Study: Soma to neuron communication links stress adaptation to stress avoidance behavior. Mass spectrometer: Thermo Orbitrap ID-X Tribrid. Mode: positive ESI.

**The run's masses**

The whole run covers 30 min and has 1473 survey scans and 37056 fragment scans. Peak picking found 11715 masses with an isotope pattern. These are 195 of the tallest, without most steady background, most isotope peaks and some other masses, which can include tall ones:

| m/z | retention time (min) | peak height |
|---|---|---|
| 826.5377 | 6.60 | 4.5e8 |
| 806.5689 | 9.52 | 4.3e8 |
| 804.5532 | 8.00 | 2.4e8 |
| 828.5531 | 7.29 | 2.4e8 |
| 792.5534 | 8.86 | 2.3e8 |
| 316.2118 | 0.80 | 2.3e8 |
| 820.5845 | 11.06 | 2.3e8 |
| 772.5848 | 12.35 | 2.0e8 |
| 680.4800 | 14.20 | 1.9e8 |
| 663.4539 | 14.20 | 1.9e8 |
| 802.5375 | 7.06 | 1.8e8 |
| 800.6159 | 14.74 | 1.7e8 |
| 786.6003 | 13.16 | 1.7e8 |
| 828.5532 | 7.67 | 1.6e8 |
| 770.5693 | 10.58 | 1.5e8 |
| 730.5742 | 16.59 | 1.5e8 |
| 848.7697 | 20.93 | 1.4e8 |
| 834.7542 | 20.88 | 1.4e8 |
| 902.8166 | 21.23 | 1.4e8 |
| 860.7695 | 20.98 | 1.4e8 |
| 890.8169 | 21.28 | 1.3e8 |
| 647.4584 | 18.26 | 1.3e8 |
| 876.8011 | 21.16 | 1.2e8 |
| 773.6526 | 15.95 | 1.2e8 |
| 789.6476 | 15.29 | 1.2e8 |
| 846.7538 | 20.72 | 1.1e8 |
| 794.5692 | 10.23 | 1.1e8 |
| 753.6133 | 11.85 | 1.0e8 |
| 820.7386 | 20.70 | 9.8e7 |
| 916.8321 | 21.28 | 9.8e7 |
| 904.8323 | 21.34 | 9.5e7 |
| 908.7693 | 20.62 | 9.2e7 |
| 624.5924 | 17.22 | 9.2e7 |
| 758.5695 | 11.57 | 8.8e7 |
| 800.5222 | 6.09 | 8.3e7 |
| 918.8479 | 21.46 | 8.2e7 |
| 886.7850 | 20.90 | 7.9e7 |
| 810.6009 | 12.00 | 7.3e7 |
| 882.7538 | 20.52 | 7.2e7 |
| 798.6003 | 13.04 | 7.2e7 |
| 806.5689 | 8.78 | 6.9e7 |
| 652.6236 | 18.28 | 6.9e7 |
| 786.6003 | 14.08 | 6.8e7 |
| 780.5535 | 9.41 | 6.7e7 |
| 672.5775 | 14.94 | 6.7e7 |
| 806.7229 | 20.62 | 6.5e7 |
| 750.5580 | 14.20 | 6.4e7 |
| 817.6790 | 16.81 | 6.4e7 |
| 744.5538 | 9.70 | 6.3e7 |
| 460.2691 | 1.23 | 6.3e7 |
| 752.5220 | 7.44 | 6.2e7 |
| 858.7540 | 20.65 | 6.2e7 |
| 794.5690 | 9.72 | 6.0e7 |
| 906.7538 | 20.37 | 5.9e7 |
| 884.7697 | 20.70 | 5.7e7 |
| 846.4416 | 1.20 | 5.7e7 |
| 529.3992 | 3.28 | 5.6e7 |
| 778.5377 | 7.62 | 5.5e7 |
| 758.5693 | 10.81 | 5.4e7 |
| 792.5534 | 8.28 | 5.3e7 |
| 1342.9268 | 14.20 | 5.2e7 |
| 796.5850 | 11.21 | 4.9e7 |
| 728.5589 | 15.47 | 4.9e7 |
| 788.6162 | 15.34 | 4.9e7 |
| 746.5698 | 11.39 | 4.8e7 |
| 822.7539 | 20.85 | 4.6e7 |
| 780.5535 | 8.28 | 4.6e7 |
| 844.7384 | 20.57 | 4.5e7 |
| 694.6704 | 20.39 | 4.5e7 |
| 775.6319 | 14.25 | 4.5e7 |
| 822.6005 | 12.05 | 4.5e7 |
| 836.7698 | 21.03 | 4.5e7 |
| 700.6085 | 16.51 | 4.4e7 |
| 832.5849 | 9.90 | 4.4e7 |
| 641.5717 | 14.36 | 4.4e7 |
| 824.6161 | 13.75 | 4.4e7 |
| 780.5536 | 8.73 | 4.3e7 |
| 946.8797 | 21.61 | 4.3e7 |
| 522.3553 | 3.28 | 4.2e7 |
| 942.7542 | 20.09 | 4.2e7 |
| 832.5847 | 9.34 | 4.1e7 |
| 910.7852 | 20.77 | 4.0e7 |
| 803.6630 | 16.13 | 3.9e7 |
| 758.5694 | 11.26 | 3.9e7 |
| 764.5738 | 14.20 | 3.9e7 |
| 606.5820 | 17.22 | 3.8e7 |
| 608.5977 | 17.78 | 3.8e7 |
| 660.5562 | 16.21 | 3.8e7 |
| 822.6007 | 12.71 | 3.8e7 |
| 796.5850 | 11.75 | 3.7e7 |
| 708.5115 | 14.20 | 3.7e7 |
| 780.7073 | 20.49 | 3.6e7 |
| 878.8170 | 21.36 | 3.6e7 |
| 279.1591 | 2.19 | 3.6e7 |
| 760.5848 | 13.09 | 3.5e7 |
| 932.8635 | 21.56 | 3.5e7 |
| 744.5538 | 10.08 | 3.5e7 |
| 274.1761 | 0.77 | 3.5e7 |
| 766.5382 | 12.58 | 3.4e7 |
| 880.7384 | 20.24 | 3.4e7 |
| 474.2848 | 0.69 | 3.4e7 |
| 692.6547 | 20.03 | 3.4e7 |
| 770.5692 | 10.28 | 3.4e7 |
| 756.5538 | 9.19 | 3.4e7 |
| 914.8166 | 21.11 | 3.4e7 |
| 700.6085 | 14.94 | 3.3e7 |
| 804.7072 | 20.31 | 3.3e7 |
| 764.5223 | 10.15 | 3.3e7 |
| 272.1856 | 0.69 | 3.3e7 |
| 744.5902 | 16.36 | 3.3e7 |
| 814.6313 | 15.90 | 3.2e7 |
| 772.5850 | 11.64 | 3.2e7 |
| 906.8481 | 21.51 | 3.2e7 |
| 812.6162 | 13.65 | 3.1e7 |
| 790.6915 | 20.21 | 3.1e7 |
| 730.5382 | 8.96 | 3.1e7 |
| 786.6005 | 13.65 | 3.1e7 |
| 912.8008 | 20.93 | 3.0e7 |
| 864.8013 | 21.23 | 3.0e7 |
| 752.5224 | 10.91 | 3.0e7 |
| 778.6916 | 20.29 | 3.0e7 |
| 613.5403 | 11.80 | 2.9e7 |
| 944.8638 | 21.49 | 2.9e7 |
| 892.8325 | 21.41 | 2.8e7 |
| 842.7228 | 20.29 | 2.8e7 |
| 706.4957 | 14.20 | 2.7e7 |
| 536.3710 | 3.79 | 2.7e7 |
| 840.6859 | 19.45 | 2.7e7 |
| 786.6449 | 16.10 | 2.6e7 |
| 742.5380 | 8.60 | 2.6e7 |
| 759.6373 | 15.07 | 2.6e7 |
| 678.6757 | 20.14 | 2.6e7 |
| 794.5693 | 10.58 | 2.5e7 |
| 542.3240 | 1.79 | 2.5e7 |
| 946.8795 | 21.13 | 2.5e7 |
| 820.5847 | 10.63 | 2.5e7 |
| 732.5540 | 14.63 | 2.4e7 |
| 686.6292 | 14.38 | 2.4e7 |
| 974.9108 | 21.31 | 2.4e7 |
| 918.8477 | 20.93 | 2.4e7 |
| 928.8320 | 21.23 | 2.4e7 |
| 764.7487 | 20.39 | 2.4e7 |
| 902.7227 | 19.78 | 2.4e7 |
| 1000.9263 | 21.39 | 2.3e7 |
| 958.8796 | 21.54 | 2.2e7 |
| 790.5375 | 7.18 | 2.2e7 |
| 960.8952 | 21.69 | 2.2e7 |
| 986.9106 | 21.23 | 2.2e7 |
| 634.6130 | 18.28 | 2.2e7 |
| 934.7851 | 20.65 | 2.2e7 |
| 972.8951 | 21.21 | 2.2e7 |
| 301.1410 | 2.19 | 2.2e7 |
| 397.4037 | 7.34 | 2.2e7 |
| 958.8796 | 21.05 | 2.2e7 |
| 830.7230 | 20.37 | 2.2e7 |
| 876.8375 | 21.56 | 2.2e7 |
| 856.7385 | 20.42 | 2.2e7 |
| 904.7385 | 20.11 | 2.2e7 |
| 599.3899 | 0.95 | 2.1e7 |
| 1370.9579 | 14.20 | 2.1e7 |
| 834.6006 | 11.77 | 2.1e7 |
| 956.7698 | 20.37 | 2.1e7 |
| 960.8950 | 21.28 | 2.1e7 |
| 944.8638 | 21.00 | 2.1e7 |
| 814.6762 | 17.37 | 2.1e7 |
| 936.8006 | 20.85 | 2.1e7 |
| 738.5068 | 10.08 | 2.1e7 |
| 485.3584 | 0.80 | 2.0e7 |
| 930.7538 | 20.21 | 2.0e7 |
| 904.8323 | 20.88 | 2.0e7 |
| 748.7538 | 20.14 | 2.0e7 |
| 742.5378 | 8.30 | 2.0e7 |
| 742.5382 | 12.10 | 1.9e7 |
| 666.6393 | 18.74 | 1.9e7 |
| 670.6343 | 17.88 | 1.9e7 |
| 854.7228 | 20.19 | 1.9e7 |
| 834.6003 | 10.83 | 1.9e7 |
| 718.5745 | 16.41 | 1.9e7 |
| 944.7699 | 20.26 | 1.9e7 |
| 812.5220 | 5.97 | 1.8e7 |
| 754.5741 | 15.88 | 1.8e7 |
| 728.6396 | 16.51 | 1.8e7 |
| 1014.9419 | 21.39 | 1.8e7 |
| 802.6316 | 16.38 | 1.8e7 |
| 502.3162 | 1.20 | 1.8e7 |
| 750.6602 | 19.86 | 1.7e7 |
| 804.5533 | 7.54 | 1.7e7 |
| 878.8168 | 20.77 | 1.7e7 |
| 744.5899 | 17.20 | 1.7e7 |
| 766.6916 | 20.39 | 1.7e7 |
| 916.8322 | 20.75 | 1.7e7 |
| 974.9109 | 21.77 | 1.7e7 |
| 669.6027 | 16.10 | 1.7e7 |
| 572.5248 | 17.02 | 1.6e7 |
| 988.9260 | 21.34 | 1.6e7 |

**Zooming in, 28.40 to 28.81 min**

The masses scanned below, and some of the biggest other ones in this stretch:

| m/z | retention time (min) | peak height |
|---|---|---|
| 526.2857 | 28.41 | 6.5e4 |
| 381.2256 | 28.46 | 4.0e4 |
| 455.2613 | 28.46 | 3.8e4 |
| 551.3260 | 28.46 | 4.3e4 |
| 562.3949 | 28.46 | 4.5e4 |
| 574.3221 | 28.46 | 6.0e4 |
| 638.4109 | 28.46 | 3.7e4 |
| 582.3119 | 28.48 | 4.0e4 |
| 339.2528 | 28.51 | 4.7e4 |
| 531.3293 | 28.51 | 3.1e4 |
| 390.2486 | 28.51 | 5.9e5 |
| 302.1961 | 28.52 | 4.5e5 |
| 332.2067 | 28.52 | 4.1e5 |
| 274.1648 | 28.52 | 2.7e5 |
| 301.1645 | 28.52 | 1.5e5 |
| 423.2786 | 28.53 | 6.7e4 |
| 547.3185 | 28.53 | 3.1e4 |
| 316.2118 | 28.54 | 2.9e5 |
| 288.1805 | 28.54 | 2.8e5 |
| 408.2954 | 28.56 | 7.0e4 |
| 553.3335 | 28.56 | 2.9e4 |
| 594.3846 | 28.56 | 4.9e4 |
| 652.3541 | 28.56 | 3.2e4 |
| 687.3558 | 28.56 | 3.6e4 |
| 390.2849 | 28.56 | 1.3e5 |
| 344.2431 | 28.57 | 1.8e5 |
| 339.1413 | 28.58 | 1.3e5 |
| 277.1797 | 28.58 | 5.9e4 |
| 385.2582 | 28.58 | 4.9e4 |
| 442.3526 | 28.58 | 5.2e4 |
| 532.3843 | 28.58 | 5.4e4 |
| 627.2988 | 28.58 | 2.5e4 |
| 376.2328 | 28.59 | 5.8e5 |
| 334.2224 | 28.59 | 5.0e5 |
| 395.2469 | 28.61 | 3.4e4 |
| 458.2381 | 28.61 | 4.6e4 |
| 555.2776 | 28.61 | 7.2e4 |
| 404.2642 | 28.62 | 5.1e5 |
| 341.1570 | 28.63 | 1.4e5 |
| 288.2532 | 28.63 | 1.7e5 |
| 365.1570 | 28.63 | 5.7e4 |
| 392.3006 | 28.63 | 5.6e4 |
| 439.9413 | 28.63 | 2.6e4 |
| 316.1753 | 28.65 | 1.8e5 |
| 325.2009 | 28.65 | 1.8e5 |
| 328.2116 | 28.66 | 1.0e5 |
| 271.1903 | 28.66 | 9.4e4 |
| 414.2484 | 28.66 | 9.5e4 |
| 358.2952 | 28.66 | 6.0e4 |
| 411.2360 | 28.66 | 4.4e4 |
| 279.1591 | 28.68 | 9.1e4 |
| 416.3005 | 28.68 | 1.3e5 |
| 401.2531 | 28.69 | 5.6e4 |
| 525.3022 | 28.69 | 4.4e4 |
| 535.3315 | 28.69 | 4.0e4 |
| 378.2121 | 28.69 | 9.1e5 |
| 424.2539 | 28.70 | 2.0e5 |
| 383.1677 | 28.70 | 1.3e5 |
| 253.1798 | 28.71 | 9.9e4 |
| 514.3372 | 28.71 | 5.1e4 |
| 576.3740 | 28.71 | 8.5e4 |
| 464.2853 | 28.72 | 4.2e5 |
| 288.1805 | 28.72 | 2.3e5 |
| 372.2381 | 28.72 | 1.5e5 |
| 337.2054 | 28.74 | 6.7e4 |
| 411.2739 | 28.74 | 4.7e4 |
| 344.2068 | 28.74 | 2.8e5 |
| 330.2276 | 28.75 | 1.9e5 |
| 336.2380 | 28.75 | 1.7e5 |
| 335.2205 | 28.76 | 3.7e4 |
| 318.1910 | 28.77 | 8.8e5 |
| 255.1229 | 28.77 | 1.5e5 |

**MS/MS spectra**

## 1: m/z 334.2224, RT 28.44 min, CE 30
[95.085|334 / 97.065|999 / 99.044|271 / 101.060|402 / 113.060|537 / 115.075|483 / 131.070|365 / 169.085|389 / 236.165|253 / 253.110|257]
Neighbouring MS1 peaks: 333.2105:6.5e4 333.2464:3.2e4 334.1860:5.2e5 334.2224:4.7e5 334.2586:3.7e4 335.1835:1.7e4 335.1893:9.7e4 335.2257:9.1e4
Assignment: The ion is C16H32NO6+.
Annotated peaks: m/z 95.085 C7H11+; m/z 97.065 C6H9O+; m/z 99.044 C5H7O2+; m/z 101.060 C5H9O2+; m/z 113.060 C6H9O2+; m/z 115.075 C6H11O2+; m/z 131.070 C6H11O3+; m/z 169.085 C9H13O3+; m/z 236.165 C14H22NO2+

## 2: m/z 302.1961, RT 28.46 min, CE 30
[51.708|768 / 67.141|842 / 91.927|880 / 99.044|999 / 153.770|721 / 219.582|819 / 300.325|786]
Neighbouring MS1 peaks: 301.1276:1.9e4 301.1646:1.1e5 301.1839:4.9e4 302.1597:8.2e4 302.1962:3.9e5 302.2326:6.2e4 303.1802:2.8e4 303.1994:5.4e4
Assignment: Ion formula probably C15H28NO5+. Much of the strong signal is not assigned to this ion.

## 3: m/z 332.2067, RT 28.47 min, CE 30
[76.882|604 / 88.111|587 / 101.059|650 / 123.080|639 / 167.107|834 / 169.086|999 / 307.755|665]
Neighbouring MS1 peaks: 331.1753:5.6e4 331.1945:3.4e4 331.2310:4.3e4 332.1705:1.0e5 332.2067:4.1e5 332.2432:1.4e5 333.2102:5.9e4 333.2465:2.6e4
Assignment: Ion formula probably C16H30NO6+.
Annotated peaks: m/z 88.111 C5H14N+; m/z 101.059 C5H9O2+; m/z 123.080 C8H11O+; m/z 167.107 C10H15O2+; m/z 169.086 C9H13O3+

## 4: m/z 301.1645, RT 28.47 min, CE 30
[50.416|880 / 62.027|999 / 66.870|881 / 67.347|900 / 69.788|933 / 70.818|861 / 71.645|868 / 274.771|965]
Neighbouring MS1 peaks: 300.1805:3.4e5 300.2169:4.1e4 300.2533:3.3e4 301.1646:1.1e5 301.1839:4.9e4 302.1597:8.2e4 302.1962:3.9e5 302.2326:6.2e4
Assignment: Ion formula probably C15H25O6+. This ion alone may not settle the call. Much of the strong signal is not assigned to this ion.

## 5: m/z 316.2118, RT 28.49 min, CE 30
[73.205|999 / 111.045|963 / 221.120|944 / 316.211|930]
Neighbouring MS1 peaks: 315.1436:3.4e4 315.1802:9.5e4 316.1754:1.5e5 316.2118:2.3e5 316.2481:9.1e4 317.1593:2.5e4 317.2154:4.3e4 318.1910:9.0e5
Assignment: The ion is C16H30NO5+. This scan alone may not settle the call. Much of the strong signal is not assigned to this ion. The spectrum may be mixed.

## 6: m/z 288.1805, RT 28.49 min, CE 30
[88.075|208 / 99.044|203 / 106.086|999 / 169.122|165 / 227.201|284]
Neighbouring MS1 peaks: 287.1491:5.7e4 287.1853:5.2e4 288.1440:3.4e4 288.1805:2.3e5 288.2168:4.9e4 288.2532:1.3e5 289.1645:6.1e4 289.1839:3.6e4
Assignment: The ion is C14H26NO5+.
Annotated peaks: m/z 88.075 C4H10NO+; m/z 99.044 C5H7O2+; m/z 106.086 C4H12NO2+; m/z 169.122 C10H17O2+

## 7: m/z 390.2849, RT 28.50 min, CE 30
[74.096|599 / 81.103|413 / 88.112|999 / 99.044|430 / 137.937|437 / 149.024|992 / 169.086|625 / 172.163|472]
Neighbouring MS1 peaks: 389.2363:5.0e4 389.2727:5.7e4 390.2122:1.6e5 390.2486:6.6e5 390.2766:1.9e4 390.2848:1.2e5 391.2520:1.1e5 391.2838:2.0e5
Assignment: Ion formula probably C20H40NO6+. The spectrum may be mixed.
Annotated peaks: m/z 74.096 C4H12N+; m/z 88.112 C5H14N+; m/z 99.044 C5H7O2+; m/z 149.024 C8H5O3+; m/z 169.086 C9H13O3+

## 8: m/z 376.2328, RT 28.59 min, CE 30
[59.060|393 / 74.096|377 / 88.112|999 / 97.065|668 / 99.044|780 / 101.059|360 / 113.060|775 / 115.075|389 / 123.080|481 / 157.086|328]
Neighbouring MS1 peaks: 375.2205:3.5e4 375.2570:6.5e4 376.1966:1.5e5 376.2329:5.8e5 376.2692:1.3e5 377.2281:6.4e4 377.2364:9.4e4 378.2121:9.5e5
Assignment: Ion formula probably C18H34NO7+.
Annotated peaks: m/z 97.065 C6H9O+; m/z 99.044 C5H7O2+; m/z 101.059 C5H9O2+; m/z 113.060 C6H9O2+; m/z 115.075 C6H11O2+; m/z 123.080 C8H11O+; m/z 157.086 C8H13O3+

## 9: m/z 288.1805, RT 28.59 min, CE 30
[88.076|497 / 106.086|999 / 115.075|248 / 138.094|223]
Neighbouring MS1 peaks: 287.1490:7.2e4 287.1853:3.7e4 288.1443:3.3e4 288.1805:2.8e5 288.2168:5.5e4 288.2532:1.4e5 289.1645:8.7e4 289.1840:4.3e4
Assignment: The ion is C14H26NO5+.
Annotated peaks: m/z 88.076 C4H10NO+; m/z 106.086 C4H12NO2+; m/z 115.075 C6H11O2+

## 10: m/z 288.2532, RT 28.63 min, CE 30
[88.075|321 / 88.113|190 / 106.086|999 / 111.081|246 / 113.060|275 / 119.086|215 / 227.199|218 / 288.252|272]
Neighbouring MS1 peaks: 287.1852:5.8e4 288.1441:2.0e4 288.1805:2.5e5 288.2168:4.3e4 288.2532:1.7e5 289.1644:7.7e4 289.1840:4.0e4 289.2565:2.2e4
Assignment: Lauryl diethanolamide, CCCCCCCCCCCC(=O)N(CCO)CCO or a close isomer (C16H33NO3, [M+H]+). Likely class: Fatty Acyls.
Annotated peaks: m/z 88.075 C4H10NO+; m/z 88.113 C5H14N+; m/z 106.086 C4H12NO2+; m/z 111.081 C7H11O+; m/z 113.060 C6H9O2+; m/z 119.086 C9H11+; m/z 227.199 C14H27O2+; m/z 288.252 C16H34NO3+ precursor
Possible structures for C16H33NO3 [M+H]+ (probability): Lauryl diethanolamide, CCCCCCCCCCCC(=O)N(CCO)CCO 0.15; not listed 0.85

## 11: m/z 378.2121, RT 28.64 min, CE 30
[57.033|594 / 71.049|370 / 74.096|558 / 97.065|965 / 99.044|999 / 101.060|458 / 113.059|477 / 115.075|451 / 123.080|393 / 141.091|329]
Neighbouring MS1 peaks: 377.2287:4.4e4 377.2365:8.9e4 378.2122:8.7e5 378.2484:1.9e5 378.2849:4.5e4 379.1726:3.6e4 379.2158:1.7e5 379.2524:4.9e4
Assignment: The ion is C17H32NO8+.
Annotated peaks: m/z 57.033 C3H5O+; m/z 71.049 C4H7O+; m/z 97.065 C6H9O+; m/z 99.044 C5H7O2+; m/z 101.060 C5H9O2+; m/z 113.059 C6H9O2+; m/z 115.075 C6H11O2+; m/z 123.080 C8H11O+; m/z 141.091 C8H13O2+

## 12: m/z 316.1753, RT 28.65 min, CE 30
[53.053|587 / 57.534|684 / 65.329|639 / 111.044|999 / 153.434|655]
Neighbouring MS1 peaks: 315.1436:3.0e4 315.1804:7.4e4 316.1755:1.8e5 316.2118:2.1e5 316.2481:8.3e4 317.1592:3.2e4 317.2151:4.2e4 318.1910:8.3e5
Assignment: The ion is C15H26NO6+. This scan alone may not settle the call. Much of the strong signal is not assigned to this ion. The spectrum may be mixed.

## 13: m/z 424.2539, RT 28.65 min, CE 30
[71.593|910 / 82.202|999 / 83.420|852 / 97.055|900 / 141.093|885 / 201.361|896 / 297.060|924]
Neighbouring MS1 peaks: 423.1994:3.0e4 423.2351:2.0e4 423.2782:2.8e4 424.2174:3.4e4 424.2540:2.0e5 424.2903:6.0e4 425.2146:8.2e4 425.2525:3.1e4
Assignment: Ion formula probably C19H38NO9+. This ion alone may not settle the call. Much of the strong signal is not assigned to this ion.

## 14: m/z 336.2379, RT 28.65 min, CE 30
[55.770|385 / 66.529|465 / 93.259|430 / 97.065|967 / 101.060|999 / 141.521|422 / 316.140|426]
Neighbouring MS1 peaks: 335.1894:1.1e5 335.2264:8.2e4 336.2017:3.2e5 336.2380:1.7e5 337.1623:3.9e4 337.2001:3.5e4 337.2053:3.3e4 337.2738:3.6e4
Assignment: Ion formula probably C16H34NO6+. Much of the strong signal is not assigned to this ion. The spectrum may be mixed.

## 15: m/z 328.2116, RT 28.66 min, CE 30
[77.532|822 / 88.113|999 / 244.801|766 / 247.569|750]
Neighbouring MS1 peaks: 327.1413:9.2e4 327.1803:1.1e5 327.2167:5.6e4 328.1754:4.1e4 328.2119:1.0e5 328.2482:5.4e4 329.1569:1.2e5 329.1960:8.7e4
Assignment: Ion formula probably C17H30NO5+. This scan alone may not settle the call. Much of the strong signal is not assigned to this ion. The spectrum may be mixed.

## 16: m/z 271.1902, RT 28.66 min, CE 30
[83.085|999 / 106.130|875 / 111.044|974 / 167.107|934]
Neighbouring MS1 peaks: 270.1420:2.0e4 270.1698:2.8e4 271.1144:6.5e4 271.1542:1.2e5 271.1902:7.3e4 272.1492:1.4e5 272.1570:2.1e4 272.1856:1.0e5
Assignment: Ion formula probably C15H27O4+. The spectrum may be mixed.
Annotated peaks: m/z 83.085 C6H11+; m/z 111.044 C6H7O2+; m/z 167.107 C10H15O2+

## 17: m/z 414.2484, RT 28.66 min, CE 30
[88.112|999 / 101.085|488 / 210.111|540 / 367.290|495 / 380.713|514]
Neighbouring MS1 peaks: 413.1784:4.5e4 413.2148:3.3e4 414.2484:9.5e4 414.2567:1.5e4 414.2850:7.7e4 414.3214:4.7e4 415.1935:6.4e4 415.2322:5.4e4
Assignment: Ion formula probably C21H36NO7+. This ion alone may not settle the call. The spectrum may be mixed.

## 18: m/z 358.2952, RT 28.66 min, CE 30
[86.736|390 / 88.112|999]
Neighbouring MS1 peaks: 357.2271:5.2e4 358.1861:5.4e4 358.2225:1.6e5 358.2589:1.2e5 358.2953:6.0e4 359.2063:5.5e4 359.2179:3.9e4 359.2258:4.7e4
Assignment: Ion formula probably C20H40NO4+. This scan alone may not settle the call. The spectrum may be mixed.
Annotated peaks: m/z 88.112 C5H14N+

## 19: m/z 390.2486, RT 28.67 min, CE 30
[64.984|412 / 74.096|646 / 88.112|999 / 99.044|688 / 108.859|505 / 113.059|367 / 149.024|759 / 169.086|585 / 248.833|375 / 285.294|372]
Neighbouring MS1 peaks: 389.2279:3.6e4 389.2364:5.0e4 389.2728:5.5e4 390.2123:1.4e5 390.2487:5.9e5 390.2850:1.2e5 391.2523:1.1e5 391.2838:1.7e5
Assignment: Ion formula probably C19H36NO7+. This scan alone may not settle the call.
Annotated peaks: m/z 74.096 C4H12N+; m/z 88.112 C5H14N+; m/z 99.044 C5H7O2+; m/z 113.059 C6H9O2+; m/z 169.086 C9H13O3+

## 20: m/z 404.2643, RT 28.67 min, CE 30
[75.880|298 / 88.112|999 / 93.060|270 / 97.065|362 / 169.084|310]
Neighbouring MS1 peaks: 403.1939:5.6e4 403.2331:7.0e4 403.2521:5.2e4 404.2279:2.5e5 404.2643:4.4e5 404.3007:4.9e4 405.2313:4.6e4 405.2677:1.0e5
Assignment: Ion formula probably C20H38NO7+. This scan alone may not settle the call.
Annotated peaks: m/z 88.112 C5H14N+; m/z 97.065 C6H9O+

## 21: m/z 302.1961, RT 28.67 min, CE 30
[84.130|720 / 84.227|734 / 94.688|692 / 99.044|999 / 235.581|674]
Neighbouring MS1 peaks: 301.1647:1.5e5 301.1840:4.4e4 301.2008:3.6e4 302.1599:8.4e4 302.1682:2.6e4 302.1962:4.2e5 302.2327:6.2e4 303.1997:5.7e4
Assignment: The ion is C15H28NO5+. This scan alone may not settle the call. Much of the strong signal is not assigned to this ion.

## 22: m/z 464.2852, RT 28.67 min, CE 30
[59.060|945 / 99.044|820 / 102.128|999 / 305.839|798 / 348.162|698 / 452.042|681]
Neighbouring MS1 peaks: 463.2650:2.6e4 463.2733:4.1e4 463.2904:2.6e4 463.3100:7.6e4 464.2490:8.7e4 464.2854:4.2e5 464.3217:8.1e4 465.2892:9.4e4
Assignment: Ion formula probably C22H42NO9+. This scan alone may not settle the call.

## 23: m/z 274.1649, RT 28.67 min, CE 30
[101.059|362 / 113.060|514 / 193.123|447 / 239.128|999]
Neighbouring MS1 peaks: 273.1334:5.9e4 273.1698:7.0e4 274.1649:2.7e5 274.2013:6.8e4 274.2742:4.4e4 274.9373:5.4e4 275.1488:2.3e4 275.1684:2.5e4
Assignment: Likely formula C13H20O5 ([M+NH4]+, ion C13H24NO5+).
Annotated peaks: m/z 101.059 C5H9O2+; m/z 113.060 C6H9O2+; m/z 239.128 C13H19O4+

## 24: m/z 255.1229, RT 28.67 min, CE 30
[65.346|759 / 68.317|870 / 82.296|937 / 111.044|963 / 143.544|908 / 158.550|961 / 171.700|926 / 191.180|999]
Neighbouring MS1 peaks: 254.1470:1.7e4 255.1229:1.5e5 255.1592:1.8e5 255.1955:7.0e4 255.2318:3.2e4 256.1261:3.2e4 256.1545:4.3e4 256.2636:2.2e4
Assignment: Ion formula probably C13H19O5+. This scan alone may not settle the call. Much of the strong signal is not assigned to this ion. The spectrum may be mixed.

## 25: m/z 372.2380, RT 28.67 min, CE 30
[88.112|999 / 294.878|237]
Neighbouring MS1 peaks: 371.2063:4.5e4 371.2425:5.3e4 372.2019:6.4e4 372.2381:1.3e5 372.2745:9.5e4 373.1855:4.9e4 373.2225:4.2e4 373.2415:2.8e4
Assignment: Ion formula probably C19H34NO6+. This ion alone may not settle the call. The spectrum may be mixed.
Annotated peaks: m/z 88.112 C5H14N+

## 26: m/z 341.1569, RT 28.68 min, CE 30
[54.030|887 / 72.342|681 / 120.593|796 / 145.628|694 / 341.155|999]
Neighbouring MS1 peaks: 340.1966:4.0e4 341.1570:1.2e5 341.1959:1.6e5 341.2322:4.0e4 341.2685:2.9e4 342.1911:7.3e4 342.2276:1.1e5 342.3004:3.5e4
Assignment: Ion formula probably C15H26NaO7+. This ion alone may not settle the call. Much of the strong signal is not assigned to this ion. The spectrum may be mixed.

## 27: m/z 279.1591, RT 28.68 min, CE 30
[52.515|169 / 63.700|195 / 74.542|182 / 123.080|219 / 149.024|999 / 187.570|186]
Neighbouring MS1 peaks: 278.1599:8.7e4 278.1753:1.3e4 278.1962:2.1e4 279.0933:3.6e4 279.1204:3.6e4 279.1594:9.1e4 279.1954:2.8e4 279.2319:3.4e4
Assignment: Ion formula probably C16H23O4+. This scan alone may not settle the call. The spectrum may be mixed.
Annotated peaks: m/z 123.080 C8H11O+; m/z 149.024 C8H5O3+
Possible structures for C16H22O4 [M+H]+ (probability): Diisobutyl phthalate, CC(C)COC(=O)c1ccccc1C(=O)OCC(C)C 0.15; Octyl hydrogen phthalate, CCCCCCCCOC(=O)c1ccccc1C(=O)O 0.03; Dibutyl phthalate, CCCCOC(=O)c1ccccc1C(=O)OCCCC 0.03; not listed 0.79

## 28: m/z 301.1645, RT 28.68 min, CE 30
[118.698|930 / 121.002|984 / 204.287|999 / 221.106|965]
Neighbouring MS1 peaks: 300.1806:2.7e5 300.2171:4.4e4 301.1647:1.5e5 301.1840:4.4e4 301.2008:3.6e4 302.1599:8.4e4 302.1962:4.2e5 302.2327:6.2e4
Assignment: Ion formula probably C15H25O6+. This ion alone may not settle the call. Much of the strong signal is not assigned to this ion.

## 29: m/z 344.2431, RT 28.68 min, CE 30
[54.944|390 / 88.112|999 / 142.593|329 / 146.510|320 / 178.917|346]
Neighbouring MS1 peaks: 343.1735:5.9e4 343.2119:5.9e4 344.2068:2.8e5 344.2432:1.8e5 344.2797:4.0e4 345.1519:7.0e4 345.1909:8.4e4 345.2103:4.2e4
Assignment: Ion formula probably C18H34NO5+. Much of the strong signal is not assigned to this ion. The spectrum may be mixed.

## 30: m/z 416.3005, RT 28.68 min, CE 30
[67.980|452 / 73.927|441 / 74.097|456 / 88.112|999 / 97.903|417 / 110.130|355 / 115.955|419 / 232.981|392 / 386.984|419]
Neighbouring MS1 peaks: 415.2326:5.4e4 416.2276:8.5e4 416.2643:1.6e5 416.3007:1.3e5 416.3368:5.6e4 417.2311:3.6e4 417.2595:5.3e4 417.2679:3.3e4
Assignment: Ion formula probably C22H42NO6+. This scan alone may not settle the call. Much of the strong signal is not assigned to this ion. The spectrum may be mixed.

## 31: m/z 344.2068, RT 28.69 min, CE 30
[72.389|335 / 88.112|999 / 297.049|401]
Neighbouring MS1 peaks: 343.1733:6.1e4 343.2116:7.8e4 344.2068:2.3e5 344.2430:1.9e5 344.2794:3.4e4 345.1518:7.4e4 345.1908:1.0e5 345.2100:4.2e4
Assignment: Ion formula probably C17H30NO6+. This scan alone may not settle the call. The spectrum may be mixed.
Annotated peaks: m/z 88.112 C5H14N+

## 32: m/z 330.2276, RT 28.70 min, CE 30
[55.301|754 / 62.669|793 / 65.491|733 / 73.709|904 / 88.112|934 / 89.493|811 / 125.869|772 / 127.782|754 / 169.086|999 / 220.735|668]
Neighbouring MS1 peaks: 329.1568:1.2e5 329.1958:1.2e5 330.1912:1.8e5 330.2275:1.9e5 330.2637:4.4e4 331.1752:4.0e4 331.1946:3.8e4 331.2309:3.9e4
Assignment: Ion formula probably C17H32NO5+. Much of the strong signal is not assigned to this ion. The spectrum may be mixed.

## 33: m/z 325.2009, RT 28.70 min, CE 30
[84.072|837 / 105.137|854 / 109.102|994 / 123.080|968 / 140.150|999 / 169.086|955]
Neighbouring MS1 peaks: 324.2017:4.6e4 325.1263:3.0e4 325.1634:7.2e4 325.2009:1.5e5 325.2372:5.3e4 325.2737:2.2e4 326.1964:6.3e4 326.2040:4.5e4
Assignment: Ion formula probably C18H29O5+. This scan alone may not settle the call. The spectrum may be mixed.
Annotated peaks: m/z 109.102 C8H13+; m/z 123.080 C8H11O+; m/z 169.086 C9H13O3+
Possible structures for C18H28O5 [M+H]+ (probability): COC1C=CCCCCC(=O)OCC(C)=CC(C)C1OC(C)=O 0.11; CC(C)CC1C(=O)OC2OC3(C)CCC4C(C)CCC1C24OO3 0.03; not listed 0.86

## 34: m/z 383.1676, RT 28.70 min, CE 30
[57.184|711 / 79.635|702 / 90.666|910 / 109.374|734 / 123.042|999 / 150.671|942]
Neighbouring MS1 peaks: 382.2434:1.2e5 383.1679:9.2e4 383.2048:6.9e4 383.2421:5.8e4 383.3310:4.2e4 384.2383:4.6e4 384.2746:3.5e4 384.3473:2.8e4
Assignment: Ion formula probably C17H28NaO8+. This ion alone may not settle the call. The spectrum may be mixed.

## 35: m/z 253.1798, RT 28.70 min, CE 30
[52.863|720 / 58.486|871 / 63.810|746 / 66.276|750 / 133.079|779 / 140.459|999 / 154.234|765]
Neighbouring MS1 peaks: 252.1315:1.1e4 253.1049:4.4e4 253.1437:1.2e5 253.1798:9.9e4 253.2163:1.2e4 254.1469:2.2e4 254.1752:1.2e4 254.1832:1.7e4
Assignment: The ion is C15H25O3+. This scan alone may not settle the call. Much of the strong signal is not assigned to this ion. The spectrum may be mixed.

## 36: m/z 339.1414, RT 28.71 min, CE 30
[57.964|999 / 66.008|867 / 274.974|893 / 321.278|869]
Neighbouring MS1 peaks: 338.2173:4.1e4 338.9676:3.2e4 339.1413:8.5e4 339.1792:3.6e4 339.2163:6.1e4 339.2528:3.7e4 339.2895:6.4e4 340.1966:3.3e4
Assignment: The ion is C15H24NaO7+. This ion alone may not settle the call. Much of the strong signal is not assigned to this ion. The spectrum may be mixed.

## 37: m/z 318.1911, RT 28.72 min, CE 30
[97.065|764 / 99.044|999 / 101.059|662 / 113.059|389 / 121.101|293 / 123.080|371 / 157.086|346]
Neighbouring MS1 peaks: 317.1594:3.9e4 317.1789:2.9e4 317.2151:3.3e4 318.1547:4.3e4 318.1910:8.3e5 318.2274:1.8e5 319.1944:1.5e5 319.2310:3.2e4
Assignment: Ion formula probably C15H28NO6+.
Annotated peaks: m/z 97.065 C6H9O+; m/z 99.044 C5H7O2+; m/z 101.059 C5H9O2+; m/z 113.059 C6H9O2+; m/z 121.101 C9H13+; m/z 123.080 C8H11O+; m/z 157.086 C8H13O3+

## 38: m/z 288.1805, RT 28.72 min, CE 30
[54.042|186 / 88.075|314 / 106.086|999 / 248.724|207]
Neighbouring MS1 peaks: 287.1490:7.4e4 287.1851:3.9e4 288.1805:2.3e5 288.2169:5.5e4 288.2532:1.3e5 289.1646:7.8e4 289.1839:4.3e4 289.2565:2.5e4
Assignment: The ion is C14H26NO5+.
Annotated peaks: m/z 88.075 C4H10NO+; m/z 106.086 C4H12NO2+

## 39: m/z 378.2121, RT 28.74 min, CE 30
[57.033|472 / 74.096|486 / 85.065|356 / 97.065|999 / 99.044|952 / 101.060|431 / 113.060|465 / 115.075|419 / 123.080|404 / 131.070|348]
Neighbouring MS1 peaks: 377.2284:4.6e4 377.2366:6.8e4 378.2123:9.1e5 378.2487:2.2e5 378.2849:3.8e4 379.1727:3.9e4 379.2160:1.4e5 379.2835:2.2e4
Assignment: The ion is C17H32NO8+.
Annotated peaks: m/z 57.033 C3H5O+; m/z 85.065 C5H9O+; m/z 97.065 C6H9O+; m/z 99.044 C5H7O2+; m/z 101.060 C5H9O2+; m/z 113.060 C6H9O2+; m/z 115.075 C6H11O2+; m/z 123.080 C8H11O+; m/z 131.070 C6H11O3+

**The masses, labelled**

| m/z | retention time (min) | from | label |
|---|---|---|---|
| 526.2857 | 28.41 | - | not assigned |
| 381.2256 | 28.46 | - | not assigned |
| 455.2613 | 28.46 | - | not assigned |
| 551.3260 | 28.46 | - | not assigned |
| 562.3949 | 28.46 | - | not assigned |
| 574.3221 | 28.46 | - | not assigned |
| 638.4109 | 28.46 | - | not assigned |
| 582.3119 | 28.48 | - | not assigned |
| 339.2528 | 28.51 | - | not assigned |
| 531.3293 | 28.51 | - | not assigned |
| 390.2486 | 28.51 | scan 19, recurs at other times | tentatively C19H36NO7+ (perhaps background, or a peak's tail) |
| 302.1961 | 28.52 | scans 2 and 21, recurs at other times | tentatively C15H28NO5+ (the spectrum may be mixed) (perhaps background, or a peak's tail) |
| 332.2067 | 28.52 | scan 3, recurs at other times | tentatively C16H30NO6+ (perhaps background, or a peak's tail) |
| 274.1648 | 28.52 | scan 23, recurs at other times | probably C13H20O5 [M+NH4]+ (perhaps background, or a peak's tail) |
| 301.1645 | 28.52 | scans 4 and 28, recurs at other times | tentatively C15H25O6+ (the spectrum may be mixed) (perhaps background, or a peak's tail) |
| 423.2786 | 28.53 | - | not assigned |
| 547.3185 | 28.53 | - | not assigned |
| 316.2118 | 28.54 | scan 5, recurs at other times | probably C16H30NO5+ (the spectrum may be mixed) (perhaps background, or a peak's tail) |
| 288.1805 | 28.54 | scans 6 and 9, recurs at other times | C14H26NO5+ (perhaps background, or a peak's tail) |
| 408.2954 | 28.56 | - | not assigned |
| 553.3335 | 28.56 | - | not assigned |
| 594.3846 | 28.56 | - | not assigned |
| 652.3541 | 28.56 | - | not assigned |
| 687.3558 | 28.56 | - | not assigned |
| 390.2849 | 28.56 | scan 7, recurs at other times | tentatively C20H40NO6+ (the spectrum may be mixed) (perhaps background, or a peak's tail) |
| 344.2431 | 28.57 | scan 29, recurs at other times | tentatively C18H34NO5+ (the spectrum may be mixed) (perhaps background, or a peak's tail) |
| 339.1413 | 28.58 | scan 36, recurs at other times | probably C15H24NaO7+ (the spectrum may be mixed) (perhaps background, or a peak's tail) |
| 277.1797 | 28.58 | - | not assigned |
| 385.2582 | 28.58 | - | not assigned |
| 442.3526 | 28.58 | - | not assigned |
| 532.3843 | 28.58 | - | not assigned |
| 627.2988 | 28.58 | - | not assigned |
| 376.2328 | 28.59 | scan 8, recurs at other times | tentatively C18H34NO7+ (perhaps background, or a peak's tail) |
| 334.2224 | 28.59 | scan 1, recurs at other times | C16H32NO6+ (perhaps background, or a peak's tail) |
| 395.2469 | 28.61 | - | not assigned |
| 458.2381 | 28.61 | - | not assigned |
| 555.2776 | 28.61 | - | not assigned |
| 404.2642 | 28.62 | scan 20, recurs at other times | tentatively C20H38NO7+ (perhaps background, or a peak's tail) |
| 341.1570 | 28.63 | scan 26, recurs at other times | tentatively C15H26NaO7+ (the spectrum may be mixed) (perhaps background, or a peak's tail) |
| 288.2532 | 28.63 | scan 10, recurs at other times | Lauryl diethanolamide or an isomer, C16H33NO3 [M+H]+, usually a lab contaminant (perhaps background, or a peak's tail) |
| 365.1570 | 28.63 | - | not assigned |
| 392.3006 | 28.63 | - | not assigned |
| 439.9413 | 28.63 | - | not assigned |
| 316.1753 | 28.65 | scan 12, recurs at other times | probably C15H26NO6+ (the spectrum may be mixed) (perhaps background, or a peak's tail) |
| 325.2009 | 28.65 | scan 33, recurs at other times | tentatively C18H29O5+ (the spectrum may be mixed) (perhaps background, or a peak's tail) |
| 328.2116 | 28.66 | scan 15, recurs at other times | tentatively C17H30NO5+ (the spectrum may be mixed) (perhaps background, or a peak's tail) |
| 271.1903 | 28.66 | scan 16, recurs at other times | tentatively C15H27O4+ (the spectrum may be mixed) (perhaps background, or a peak's tail) |
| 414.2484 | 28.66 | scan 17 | tentatively C21H36NO7+ (the spectrum may be mixed) |
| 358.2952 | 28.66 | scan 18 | tentatively C20H40NO4+ (the spectrum may be mixed) |
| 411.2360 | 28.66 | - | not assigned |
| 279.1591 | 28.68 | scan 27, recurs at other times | tentatively C16H23O4+ (the spectrum may be mixed) (perhaps background, or a peak's tail) |
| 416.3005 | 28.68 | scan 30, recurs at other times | tentatively C22H42NO6+ (the spectrum may be mixed) (perhaps background, or a peak's tail) |
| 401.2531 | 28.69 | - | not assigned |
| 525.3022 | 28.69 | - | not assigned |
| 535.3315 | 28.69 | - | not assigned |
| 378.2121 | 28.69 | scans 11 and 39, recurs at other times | C17H32NO8+ (perhaps background, or a peak's tail) |
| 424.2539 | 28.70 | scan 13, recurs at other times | tentatively C19H38NO9+ (the spectrum may be mixed) (perhaps background, or a peak's tail) |
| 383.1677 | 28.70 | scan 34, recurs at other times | tentatively C17H28NaO8+ (the spectrum may be mixed) (perhaps background, or a peak's tail) |
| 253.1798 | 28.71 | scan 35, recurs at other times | probably C15H25O3+ (the spectrum may be mixed) (perhaps background, or a peak's tail) |
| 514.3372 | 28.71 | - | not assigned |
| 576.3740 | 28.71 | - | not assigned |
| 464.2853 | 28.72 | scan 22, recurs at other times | tentatively C22H42NO9+ (perhaps background, or a peak's tail) |
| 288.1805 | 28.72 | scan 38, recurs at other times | C14H26NO5+ (perhaps background, or a peak's tail) |
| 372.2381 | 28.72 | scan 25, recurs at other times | tentatively C19H34NO6+ (the spectrum may be mixed) (perhaps background, or a peak's tail) |
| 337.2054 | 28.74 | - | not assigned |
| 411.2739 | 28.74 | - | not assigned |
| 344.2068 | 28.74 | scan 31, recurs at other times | tentatively C17H30NO6+ (the spectrum may be mixed) (perhaps background, or a peak's tail) |
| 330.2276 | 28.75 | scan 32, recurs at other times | tentatively C17H32NO5+ (the spectrum may be mixed) (perhaps background, or a peak's tail) |
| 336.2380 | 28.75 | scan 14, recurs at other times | tentatively C16H34NO6+ (the spectrum may be mixed) (perhaps background, or a peak's tail) |
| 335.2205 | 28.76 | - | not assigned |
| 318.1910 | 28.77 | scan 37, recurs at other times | tentatively C15H28NO6+ (perhaps background, or a peak's tail) |
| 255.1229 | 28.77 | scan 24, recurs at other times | tentatively C13H19O5+ (the spectrum may be mixed) (perhaps background, or a peak's tail) |